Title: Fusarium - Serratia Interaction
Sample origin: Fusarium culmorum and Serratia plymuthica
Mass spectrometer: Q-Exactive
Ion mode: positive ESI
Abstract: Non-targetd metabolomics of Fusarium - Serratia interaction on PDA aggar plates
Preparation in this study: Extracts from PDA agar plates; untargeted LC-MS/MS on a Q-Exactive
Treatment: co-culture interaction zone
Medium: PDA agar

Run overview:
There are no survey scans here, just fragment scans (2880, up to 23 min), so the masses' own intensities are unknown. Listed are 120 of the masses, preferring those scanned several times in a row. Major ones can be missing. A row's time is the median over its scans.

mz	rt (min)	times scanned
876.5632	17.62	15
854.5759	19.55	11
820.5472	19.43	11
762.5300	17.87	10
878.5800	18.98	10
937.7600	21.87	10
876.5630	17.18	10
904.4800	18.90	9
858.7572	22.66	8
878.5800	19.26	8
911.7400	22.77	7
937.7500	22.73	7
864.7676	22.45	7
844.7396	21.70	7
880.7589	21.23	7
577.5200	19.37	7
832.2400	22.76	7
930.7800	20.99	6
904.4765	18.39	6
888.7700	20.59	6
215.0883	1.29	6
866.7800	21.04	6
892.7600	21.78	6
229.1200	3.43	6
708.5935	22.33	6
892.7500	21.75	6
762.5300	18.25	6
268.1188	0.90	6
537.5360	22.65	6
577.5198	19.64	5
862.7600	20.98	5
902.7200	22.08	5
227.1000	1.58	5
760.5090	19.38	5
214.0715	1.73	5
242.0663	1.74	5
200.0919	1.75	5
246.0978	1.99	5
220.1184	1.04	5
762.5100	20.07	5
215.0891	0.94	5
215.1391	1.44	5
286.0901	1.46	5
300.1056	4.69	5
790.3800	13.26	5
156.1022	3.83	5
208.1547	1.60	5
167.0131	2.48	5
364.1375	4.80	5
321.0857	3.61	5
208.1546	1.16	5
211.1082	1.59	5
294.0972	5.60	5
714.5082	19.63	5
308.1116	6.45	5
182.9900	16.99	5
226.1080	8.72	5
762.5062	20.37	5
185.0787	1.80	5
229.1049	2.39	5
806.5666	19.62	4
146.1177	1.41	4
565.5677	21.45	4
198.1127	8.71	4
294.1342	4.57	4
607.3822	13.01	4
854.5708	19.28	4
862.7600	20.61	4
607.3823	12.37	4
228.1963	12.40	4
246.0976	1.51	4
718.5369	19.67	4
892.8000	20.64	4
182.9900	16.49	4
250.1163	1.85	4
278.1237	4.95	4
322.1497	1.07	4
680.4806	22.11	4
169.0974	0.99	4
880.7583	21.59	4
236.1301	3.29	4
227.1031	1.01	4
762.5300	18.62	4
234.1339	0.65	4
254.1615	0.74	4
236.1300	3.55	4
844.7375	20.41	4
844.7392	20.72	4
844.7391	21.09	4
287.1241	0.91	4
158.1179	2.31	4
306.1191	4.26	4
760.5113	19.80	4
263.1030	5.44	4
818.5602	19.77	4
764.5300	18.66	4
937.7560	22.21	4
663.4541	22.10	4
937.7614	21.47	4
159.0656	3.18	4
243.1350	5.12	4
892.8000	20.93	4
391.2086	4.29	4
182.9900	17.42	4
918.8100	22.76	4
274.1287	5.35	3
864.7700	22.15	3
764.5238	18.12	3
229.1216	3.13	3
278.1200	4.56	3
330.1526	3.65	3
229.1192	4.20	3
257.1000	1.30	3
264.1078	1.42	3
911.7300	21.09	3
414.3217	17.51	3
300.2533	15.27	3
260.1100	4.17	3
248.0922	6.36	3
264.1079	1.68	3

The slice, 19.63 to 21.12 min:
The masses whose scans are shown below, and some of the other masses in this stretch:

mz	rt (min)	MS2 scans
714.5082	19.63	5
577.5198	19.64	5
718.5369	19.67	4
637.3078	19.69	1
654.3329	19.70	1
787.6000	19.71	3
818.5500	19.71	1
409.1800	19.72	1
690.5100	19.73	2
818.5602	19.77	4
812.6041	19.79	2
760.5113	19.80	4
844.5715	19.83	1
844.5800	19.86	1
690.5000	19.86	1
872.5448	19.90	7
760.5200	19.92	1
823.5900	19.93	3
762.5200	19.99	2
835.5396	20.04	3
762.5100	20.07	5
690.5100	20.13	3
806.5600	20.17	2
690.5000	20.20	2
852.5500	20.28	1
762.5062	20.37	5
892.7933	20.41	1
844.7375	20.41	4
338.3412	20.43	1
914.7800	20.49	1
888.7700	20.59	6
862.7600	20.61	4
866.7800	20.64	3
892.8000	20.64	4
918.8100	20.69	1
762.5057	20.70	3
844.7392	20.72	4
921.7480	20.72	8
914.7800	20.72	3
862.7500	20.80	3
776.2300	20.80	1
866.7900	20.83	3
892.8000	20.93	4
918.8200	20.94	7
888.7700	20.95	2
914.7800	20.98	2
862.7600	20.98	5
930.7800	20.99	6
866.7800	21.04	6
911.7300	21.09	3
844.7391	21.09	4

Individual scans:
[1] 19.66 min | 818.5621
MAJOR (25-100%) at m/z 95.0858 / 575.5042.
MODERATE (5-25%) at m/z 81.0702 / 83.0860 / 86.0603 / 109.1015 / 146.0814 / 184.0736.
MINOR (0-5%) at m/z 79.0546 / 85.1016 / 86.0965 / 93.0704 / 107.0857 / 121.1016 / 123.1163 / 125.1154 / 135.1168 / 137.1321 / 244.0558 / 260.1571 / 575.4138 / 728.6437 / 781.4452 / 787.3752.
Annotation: By mass alone: 146.0814 C6H12NO3+, 109.1015 C8H13+, 95.0858 C7H11+, 86.0603 C4H8NO+, 83.0860 C6H11+, 81.0702 C6H9+. Formula: undetermined. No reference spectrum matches.

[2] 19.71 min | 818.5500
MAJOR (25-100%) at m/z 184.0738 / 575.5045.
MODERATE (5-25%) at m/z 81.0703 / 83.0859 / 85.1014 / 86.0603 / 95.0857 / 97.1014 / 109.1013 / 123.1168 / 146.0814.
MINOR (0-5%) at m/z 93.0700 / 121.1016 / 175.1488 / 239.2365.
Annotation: By mass alone: 146.0814 C6H12NO3+, 123.1168 C9H15+, 109.1013 C8H13+, 97.1014 C7H13+, 95.0857 C7H11+, 86.0603 C4H8NO+, 85.1014 C6H13+, 83.0859 C6H11+, 81.0703 C6H9+. Formula: undetermined. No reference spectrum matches.

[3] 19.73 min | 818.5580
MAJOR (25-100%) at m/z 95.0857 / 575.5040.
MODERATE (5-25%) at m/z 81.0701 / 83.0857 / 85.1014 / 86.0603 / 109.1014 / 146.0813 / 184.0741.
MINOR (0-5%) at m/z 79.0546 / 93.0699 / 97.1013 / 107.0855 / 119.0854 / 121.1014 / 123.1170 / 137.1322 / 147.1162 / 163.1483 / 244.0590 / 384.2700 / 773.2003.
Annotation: By mass alone: 146.0813 C6H12NO3+, 109.1014 C8H13+, 95.0857 C7H11+, 86.0603 C4H8NO+, 85.1014 C6H13+, 83.0857 C6H11+, 81.0701 C6H9+. Formula: undetermined. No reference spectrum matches.

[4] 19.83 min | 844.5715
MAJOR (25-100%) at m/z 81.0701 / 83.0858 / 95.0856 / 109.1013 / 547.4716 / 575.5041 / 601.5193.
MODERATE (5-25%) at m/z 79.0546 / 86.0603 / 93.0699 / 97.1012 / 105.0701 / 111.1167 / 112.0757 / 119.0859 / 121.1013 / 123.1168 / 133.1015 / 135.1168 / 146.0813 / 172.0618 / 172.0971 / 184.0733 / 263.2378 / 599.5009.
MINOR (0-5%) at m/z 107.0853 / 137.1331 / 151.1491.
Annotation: By mass alone: 146.0813 C6H12NO3+, 135.1168 C10H15+, 133.1015 C10H13+, 123.1168 C9H15+, 121.1013 C9H13+, 119.0859 C9H11+, 111.1167 C8H15+, 109.1013 C8H13+, 105.0701 C8H9+, 97.1012 C7H13+, 95.0856 C7H11+, 93.0699 C7H9+, 86.0603 C4H8NO+, 83.0858 C6H11+, 81.0701 C6H9+, 79.0546 C6H7+. Formula: undetermined. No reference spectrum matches.

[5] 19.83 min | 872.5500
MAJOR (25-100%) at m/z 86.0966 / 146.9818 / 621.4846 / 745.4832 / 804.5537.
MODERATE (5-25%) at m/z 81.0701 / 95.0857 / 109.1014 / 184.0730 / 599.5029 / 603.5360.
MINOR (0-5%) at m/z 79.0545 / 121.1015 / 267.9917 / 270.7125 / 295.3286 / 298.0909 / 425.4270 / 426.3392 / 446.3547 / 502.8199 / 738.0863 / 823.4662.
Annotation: By mass alone: 109.1014 C8H13+, 95.0857 C7H11+, 86.0966 C5H12N+, 81.0701 C6H9+. Formula: undetermined. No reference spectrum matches.

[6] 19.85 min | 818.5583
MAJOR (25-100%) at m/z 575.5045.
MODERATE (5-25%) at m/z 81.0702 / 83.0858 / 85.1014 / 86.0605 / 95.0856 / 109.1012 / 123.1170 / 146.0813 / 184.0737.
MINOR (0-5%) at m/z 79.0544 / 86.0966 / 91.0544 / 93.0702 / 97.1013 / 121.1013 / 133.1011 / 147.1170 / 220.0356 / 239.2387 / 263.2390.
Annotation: By mass alone: 146.0813 C6H12NO3+, 123.1170 C9H15+, 109.1012 C8H13+, 95.0856 C7H11+, 86.0605 C4H8NO+, 85.1014 C6H13+, 83.0858 C6H11+, 81.0702 C6H9+. Formula: undetermined. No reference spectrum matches.

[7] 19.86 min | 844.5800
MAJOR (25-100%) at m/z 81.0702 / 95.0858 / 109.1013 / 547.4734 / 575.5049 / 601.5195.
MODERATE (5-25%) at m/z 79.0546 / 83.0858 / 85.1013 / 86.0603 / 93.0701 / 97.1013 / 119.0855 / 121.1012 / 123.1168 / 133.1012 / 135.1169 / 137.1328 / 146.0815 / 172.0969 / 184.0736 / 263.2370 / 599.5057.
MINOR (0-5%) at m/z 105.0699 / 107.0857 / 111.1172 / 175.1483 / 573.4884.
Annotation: By mass alone: 146.0815 C6H12NO3+, 137.1328 C10H17+, 135.1169 C10H15+, 133.1012 C10H13+, 123.1168 C9H15+, 121.1012 C9H13+, 119.0855 C9H11+, 109.1013 C8H13+, 97.1013 C7H13+, 95.0858 C7H11+, 93.0701 C7H9+, 86.0603 C4H8NO+, 85.1013 C6H13+, 83.0858 C6H11+, 81.0702 C6H9+, 79.0546 C6H7+. Formula: undetermined. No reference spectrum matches.

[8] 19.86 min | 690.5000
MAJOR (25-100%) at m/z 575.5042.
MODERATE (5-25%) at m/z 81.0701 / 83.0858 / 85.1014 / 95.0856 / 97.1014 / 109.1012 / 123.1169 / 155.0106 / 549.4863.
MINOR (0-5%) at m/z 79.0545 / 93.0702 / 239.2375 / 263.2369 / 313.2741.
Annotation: By mass alone: 123.1169 C9H15+, 109.1012 C8H13+, 97.1014 C7H13+, 95.0856 C7H11+, 85.1014 C6H13+, 83.0858 C6H11+, 81.0701 C6H9+. Ranked ion formulas (unconfirmed): C37H74NO6P2+, score 0.39. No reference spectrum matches.

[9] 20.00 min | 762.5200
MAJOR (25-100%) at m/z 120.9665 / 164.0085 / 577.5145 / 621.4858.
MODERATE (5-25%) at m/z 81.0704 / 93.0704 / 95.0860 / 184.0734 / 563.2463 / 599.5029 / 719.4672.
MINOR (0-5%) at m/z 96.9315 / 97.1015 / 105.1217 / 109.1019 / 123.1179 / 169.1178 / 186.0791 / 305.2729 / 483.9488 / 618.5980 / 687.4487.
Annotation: Ion formula C40H75NO10P+; adduct and structure open. The selected precursor is its M+2 isotope peak.

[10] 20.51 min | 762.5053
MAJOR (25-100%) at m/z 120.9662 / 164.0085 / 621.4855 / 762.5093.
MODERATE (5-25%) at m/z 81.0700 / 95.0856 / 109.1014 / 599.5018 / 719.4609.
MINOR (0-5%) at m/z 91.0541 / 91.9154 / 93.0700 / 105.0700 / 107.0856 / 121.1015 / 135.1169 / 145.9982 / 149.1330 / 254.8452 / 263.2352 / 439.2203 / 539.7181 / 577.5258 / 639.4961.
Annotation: Ion formula C41H74NNaO8P+; adduct and structure open. Estimated probability 0.94. Likely class: Glycerophospholipids.
Assigned peaks:
  81.0700 C6H9+
  95.0856 C7H11+
  109.1014 C8H13+
  164.0085 C2H8NNaO4P+
  621.4855 C39H66NaO4+
  719.4609 C39H69NaO8P+ (loss of C2H5N)
  762.5093 precursor

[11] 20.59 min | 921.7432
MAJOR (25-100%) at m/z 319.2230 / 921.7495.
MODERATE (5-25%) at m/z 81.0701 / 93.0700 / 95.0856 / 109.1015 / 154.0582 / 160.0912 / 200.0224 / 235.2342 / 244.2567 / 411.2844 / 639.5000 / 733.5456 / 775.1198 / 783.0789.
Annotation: Best ion formula, uncertain: C57H100NaO7+.

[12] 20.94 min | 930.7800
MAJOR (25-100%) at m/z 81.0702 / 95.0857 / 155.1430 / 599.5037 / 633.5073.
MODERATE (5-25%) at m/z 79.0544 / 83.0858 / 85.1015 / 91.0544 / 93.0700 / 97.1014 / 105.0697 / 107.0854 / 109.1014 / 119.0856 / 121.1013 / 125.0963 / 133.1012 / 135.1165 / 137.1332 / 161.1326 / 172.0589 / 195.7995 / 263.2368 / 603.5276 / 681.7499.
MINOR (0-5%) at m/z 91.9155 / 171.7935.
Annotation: Best ion formula, uncertain: C57H104NO8+.
Assigned peaks:
  79.0544 C6H7+
  81.0702 C6H9+
  83.0858 C6H11+
  85.1015 C6H13+
  91.0544 C7H7+
  93.0700 C7H9+
  95.0857 C7H11+
  97.1014 C7H13+
  105.0697 C8H9+
  107.0854 C8H11+
  109.1014 C8H13+
  119.0856 C9H11+
  121.1013 C9H13+
  125.0963 C8H13O+
  133.1012 C10H13+
  135.1165 C10H15+
  137.1332 C10H17+
  155.1430 C10H19O+
  161.1326 C12H17+
  263.2368 C18H31O+
  599.5037 C39H67O4+
  633.5073 C39H69O6+

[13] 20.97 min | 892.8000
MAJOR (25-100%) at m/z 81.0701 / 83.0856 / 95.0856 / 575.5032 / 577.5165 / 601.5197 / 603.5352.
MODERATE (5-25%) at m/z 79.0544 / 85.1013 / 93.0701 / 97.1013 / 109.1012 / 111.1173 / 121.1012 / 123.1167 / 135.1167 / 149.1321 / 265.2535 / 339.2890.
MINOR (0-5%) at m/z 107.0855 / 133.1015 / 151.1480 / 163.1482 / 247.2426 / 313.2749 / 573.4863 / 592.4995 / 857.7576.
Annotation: Best ion formula, uncertain: C55H106NO7+.
Assigned peaks:
  79.0544 C6H7+
  81.0701 C6H9+
  83.0856 C6H11+
  85.1013 C6H13+
  93.0701 C7H9+
  95.0856 C7H11+
  97.1013 C7H13+
  107.0855 C8H11+
  109.1012 C8H13+
  111.1173 C8H15+
  121.1012 C9H13+
  123.1167 C9H15+
  135.1167 C10H15+
  149.1321 C11H17+
  247.2426 C18H31+
  265.2535 C18H33O+
  339.2890 C21H39O3+
  575.5032 C37H67O4+
  577.5165 C37H69O4+
  603.5352 C39H71O4+
  857.7576 C55H101O6+ (loss of H2O + NH3)

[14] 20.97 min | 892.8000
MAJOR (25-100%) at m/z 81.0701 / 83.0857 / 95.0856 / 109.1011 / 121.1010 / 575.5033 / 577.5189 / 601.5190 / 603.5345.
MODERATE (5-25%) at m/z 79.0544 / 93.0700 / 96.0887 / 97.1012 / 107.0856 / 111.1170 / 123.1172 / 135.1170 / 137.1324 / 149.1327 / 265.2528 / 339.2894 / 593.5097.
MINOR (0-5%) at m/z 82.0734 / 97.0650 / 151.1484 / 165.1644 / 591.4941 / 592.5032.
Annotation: Best ion formula, uncertain: C55H106NO7+.
Assigned peaks:
  79.0544 C6H7+
  81.0701 C6H9+
  83.0857 C6H11+
  93.0700 C7H9+
  95.0856 C7H11+
  97.1012 C7H13+
  107.0856 C8H11+
  109.1011 C8H13+
  111.1170 C8H15+
  121.1010 C9H13+
  123.1172 C9H15+
  135.1170 C10H15+
  137.1324 C10H17+
  149.1327 C11H17+
  265.2528 C18H33O+
  339.2894 C21H39O3+
  575.5033 C37H67O4+
  577.5189 C37H69O4+
  603.5345 C39H71O4+

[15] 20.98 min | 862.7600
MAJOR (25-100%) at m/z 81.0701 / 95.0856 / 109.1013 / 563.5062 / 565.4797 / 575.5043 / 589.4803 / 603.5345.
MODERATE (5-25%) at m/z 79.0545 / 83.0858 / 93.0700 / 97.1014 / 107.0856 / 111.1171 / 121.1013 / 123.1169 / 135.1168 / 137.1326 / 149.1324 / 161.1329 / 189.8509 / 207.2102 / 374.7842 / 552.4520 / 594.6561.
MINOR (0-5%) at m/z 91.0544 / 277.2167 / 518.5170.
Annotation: By mass alone: 161.1329 C12H17+, 149.1324 C11H17+, 137.1326 C10H17+, 135.1168 C10H15+, 123.1169 C9H15+, 121.1013 C9H13+, 111.1171 C8H15+, 109.1013 C8H13+, 107.0856 C8H11+, 97.1014 C7H13+, 95.0856 C7H11+, 93.0700 C7H9+, 83.0858 C6H11+, 81.0701 C6H9+, 79.0545 C6H7+. Formula: undetermined. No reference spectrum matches.

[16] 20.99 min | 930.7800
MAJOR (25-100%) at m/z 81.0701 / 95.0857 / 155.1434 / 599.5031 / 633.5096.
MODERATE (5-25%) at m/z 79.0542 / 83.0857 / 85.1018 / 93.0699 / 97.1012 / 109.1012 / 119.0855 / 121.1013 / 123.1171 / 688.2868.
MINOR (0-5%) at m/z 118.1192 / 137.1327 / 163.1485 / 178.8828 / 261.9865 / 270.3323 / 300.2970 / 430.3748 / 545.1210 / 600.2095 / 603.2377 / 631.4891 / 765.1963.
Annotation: Best ion formula, uncertain: C57H104NO8+.
Assigned peaks:
  79.0542 C6H7+
  81.0701 C6H9+
  83.0857 C6H11+
  85.1018 C6H13+
  93.0699 C7H9+
  95.0857 C7H11+
  97.1012 C7H13+
  109.1012 C8H13+
  119.0855 C9H11+
  121.1013 C9H13+
  123.1171 C9H15+
  137.1327 C10H17+
  155.1434 C10H19O+
  163.1485 C12H19+
  599.5031 C39H67O4+
  631.4891 C39H67O6+
  633.5096 C39H69O6+

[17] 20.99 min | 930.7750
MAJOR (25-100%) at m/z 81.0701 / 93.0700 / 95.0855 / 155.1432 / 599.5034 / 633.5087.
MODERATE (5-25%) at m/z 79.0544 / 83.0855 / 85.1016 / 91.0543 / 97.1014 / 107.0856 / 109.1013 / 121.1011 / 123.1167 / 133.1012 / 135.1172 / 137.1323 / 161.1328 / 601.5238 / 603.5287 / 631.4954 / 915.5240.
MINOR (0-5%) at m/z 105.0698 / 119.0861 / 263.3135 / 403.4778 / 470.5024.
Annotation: Best ion formula, uncertain: C57H104NO8+.
Assigned peaks:
  79.0544 C6H7+
  81.0701 C6H9+
  83.0855 C6H11+
  85.1016 C6H13+
  91.0543 C7H7+
  93.0700 C7H9+
  95.0855 C7H11+
  97.1014 C7H13+
  105.0698 C8H9+
  107.0856 C8H11+
  109.1013 C8H13+
  119.0861 C9H11+
  121.1011 C9H13+
  123.1167 C9H15+
  133.1012 C10H13+
  135.1172 C10H15+
  137.1323 C10H17+
  155.1432 C10H19O+
  161.1328 C12H17+
  599.5034 C39H67O4+
  601.5238 C39H69O4+
  631.4954 C39H67O6+
  633.5087 C39H69O6+

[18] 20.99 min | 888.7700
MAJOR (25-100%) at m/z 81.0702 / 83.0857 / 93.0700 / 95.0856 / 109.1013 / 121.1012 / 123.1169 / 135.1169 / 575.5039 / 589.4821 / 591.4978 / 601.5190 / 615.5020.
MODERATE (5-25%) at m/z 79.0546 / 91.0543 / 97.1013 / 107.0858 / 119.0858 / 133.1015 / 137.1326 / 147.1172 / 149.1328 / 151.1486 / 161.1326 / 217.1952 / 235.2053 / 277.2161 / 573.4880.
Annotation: Best ion formula, uncertain: C55H102NO7+.
Assigned peaks:
  79.0546 C6H7+
  81.0702 C6H9+
  83.0857 C6H11+
  91.0543 C7H7+
  93.0700 C7H9+
  95.0856 C7H11+
  97.1013 C7H13+
  107.0858 C8H11+
  109.1013 C8H13+
  119.0858 C9H11+
  121.1012 C9H13+
  123.1169 C9H15+
  133.1015 C10H13+
  135.1169 C10H15+
  137.1326 C10H17+
  147.1172 C11H15+
  149.1328 C11H17+
  151.1486 C11H19+
  161.1326 C12H17+
  217.1952 C16H25+
  235.2053 C16H27O+
  277.2161 C18H29O2+
  573.4880 C37H65O4+
  575.5039 C37H67O4+
  589.4821 C37H65O5+
  591.4978 C37H67O5+
  601.5190 C39H69O4+
  615.5020 C39H67O5+

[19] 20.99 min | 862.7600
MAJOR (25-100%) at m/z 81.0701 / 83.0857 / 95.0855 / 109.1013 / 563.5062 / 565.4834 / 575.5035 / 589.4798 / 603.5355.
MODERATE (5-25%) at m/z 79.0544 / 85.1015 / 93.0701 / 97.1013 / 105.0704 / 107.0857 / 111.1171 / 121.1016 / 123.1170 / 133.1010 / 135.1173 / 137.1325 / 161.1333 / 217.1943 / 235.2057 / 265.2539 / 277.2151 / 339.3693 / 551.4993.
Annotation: By mass alone: 161.1333 C12H17+, 137.1325 C10H17+, 135.1173 C10H15+, 133.1010 C10H13+, 123.1170 C9H15+, 121.1016 C9H13+, 111.1171 C8H15+, 109.1013 C8H13+, 107.0857 C8H11+, 105.0704 C8H9+, 97.1013 C7H13+, 95.0855 C7H11+, 93.0701 C7H9+, 85.1015 C6H13+, 83.0857 C6H11+, 81.0701 C6H9+, 79.0544 C6H7+. Formula: undetermined. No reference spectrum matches.

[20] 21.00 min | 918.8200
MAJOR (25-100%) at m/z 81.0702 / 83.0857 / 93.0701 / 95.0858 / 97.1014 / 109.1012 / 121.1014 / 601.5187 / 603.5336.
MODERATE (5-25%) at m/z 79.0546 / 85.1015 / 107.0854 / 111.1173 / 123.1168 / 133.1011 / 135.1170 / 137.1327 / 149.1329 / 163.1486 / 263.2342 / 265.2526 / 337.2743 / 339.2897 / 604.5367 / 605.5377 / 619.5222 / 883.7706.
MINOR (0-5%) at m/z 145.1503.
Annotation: By mass alone: 163.1486 C12H19+, 149.1329 C11H17+, 137.1327 C10H17+, 135.1170 C10H15+, 133.1011 C10H13+, 123.1168 C9H15+, 121.1014 C9H13+, 111.1173 C8H15+, 109.1012 C8H13+, 107.0854 C8H11+, 97.1014 C7H13+, 95.0858 C7H11+, 93.0701 C7H9+, 85.1015 C6H13+, 83.0857 C6H11+, 81.0702 C6H9+, 79.0546 C6H7+. Formula: undetermined. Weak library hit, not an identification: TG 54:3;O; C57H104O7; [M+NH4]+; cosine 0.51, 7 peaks.

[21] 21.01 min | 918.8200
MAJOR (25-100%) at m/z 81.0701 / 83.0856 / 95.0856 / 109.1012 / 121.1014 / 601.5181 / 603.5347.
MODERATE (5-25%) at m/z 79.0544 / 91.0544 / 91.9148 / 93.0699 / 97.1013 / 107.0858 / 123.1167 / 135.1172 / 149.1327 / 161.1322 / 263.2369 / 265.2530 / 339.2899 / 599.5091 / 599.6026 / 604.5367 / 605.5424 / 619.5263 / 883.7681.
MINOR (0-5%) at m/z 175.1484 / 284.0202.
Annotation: By mass alone: 161.1322 C12H17+, 149.1327 C11H17+, 135.1172 C10H15+, 123.1167 C9H15+, 121.1014 C9H13+, 109.1012 C8H13+, 107.0858 C8H11+, 97.1013 C7H13+, 95.0856 C7H11+, 93.0699 C7H9+, 91.0544 C7H7+, 83.0856 C6H11+, 81.0701 C6H9+, 79.0544 C6H7+. Formula: undetermined. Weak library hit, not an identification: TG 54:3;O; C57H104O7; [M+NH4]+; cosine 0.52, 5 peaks.

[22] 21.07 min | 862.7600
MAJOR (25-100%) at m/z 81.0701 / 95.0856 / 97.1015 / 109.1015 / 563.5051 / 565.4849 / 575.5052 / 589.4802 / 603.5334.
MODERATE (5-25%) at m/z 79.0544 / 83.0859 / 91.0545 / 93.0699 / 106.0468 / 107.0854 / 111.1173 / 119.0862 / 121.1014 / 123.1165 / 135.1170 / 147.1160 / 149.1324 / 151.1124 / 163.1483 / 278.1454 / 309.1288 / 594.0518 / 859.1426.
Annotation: By mass alone: 163.1483 C12H19+, 149.1324 C11H17+, 135.1170 C10H15+, 123.1165 C9H15+, 121.1014 C9H13+, 119.0862 C9H11+, 111.1173 C8H15+, 109.1015 C8H13+, 107.0854 C8H11+, 97.1015 C7H13+, 95.0856 C7H11+, 93.0699 C7H9+, 91.0545 C7H7+, 83.0859 C6H11+, 81.0701 C6H9+, 79.0544 C6H7+. Formula: undetermined. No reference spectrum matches.

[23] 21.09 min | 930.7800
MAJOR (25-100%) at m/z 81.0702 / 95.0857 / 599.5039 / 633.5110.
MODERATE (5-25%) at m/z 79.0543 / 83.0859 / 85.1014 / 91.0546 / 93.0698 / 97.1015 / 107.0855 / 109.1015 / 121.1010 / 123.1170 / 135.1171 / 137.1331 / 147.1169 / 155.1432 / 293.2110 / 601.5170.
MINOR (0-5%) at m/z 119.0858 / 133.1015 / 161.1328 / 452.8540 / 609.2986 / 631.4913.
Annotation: Best ion formula, uncertain: C57H104NO8+.
Assigned peaks:
  79.0543 C6H7+
  81.0702 C6H9+
  83.0859 C6H11+
  85.1014 C6H13+
  91.0546 C7H7+
  93.0698 C7H9+
  95.0857 C7H11+
  97.1015 C7H13+
  107.0855 C8H11+
  109.1015 C8H13+
  119.0858 C9H11+
  121.1010 C9H13+
  123.1170 C9H15+
  133.1015 C10H13+
  135.1171 C10H15+
  137.1331 C10H17+
  147.1169 C11H15+
  155.1432 C10H19O+
  161.1328 C12H17+
  293.2110 C18H29O3+
  599.5039 C39H67O4+
  601.5170 C39H69O4+
  631.4913 C39H67O6+
  633.5110 C39H69O6+

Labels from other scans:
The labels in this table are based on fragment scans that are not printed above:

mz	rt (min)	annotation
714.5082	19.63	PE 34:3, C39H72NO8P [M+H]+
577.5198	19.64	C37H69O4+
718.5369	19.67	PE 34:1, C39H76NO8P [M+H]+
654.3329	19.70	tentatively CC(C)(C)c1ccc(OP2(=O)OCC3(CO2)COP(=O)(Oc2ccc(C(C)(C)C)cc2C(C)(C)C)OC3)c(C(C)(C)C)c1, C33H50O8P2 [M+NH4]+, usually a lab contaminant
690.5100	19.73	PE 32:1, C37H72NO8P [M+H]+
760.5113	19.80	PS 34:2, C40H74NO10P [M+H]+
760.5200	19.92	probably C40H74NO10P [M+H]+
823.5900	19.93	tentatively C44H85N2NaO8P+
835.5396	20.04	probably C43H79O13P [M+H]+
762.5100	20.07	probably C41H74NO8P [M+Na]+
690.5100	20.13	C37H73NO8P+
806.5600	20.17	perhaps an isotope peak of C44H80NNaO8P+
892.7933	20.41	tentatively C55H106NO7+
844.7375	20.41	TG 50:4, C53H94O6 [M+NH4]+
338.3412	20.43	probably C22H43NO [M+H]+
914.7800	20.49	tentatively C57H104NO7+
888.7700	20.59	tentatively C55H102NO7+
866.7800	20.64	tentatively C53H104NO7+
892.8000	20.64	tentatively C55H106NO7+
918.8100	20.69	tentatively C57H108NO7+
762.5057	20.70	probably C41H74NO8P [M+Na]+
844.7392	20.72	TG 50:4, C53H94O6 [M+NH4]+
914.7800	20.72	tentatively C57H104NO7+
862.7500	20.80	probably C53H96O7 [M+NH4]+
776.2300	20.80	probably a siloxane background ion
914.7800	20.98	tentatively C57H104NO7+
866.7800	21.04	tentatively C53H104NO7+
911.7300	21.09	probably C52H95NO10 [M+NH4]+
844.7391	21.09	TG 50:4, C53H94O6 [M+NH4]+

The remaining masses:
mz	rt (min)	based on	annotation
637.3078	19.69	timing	probably [M+H]+ of the molecule that gives 654.3329 (C33H50O8P2), usually a lab contaminant
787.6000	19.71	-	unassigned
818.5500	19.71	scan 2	unassigned
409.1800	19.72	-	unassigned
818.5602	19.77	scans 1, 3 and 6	unassigned
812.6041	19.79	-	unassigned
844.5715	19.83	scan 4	unassigned
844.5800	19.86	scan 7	unassigned
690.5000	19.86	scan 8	unassigned
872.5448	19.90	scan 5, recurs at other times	unassigned (perhaps background, or a peak's tail)
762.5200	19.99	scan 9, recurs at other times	perhaps an isotope peak of C40H75NO10P+ (perhaps background, or a peak's tail)
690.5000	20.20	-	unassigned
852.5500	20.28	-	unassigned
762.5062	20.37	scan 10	C41H74NNaO8P+
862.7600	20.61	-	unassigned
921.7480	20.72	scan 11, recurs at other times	perhaps an isotope peak of C57H100NaO7+ (perhaps background, or a peak's tail)
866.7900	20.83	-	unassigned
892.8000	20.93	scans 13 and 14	tentatively C55H106NO7+
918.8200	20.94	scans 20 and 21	unassigned
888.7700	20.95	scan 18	tentatively C55H102NO7+
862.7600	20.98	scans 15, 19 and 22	unassigned
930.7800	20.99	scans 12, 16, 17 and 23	tentatively C57H104NO8+

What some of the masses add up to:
- At 19.70 min, 2 masses probably come from one molecule, tentatively CC(C)(C)c1ccc(OP2(=O)OCC3(CO2)COP(=O)(Oc2ccc(C(C)(C)C)cc2C(C)(C)C)OC3)c(C(C)(C)C)c1 (C33H50O8P2), usually a lab contaminant: 654.3329 [M+NH4]+ and 637.3078 [M+H]+.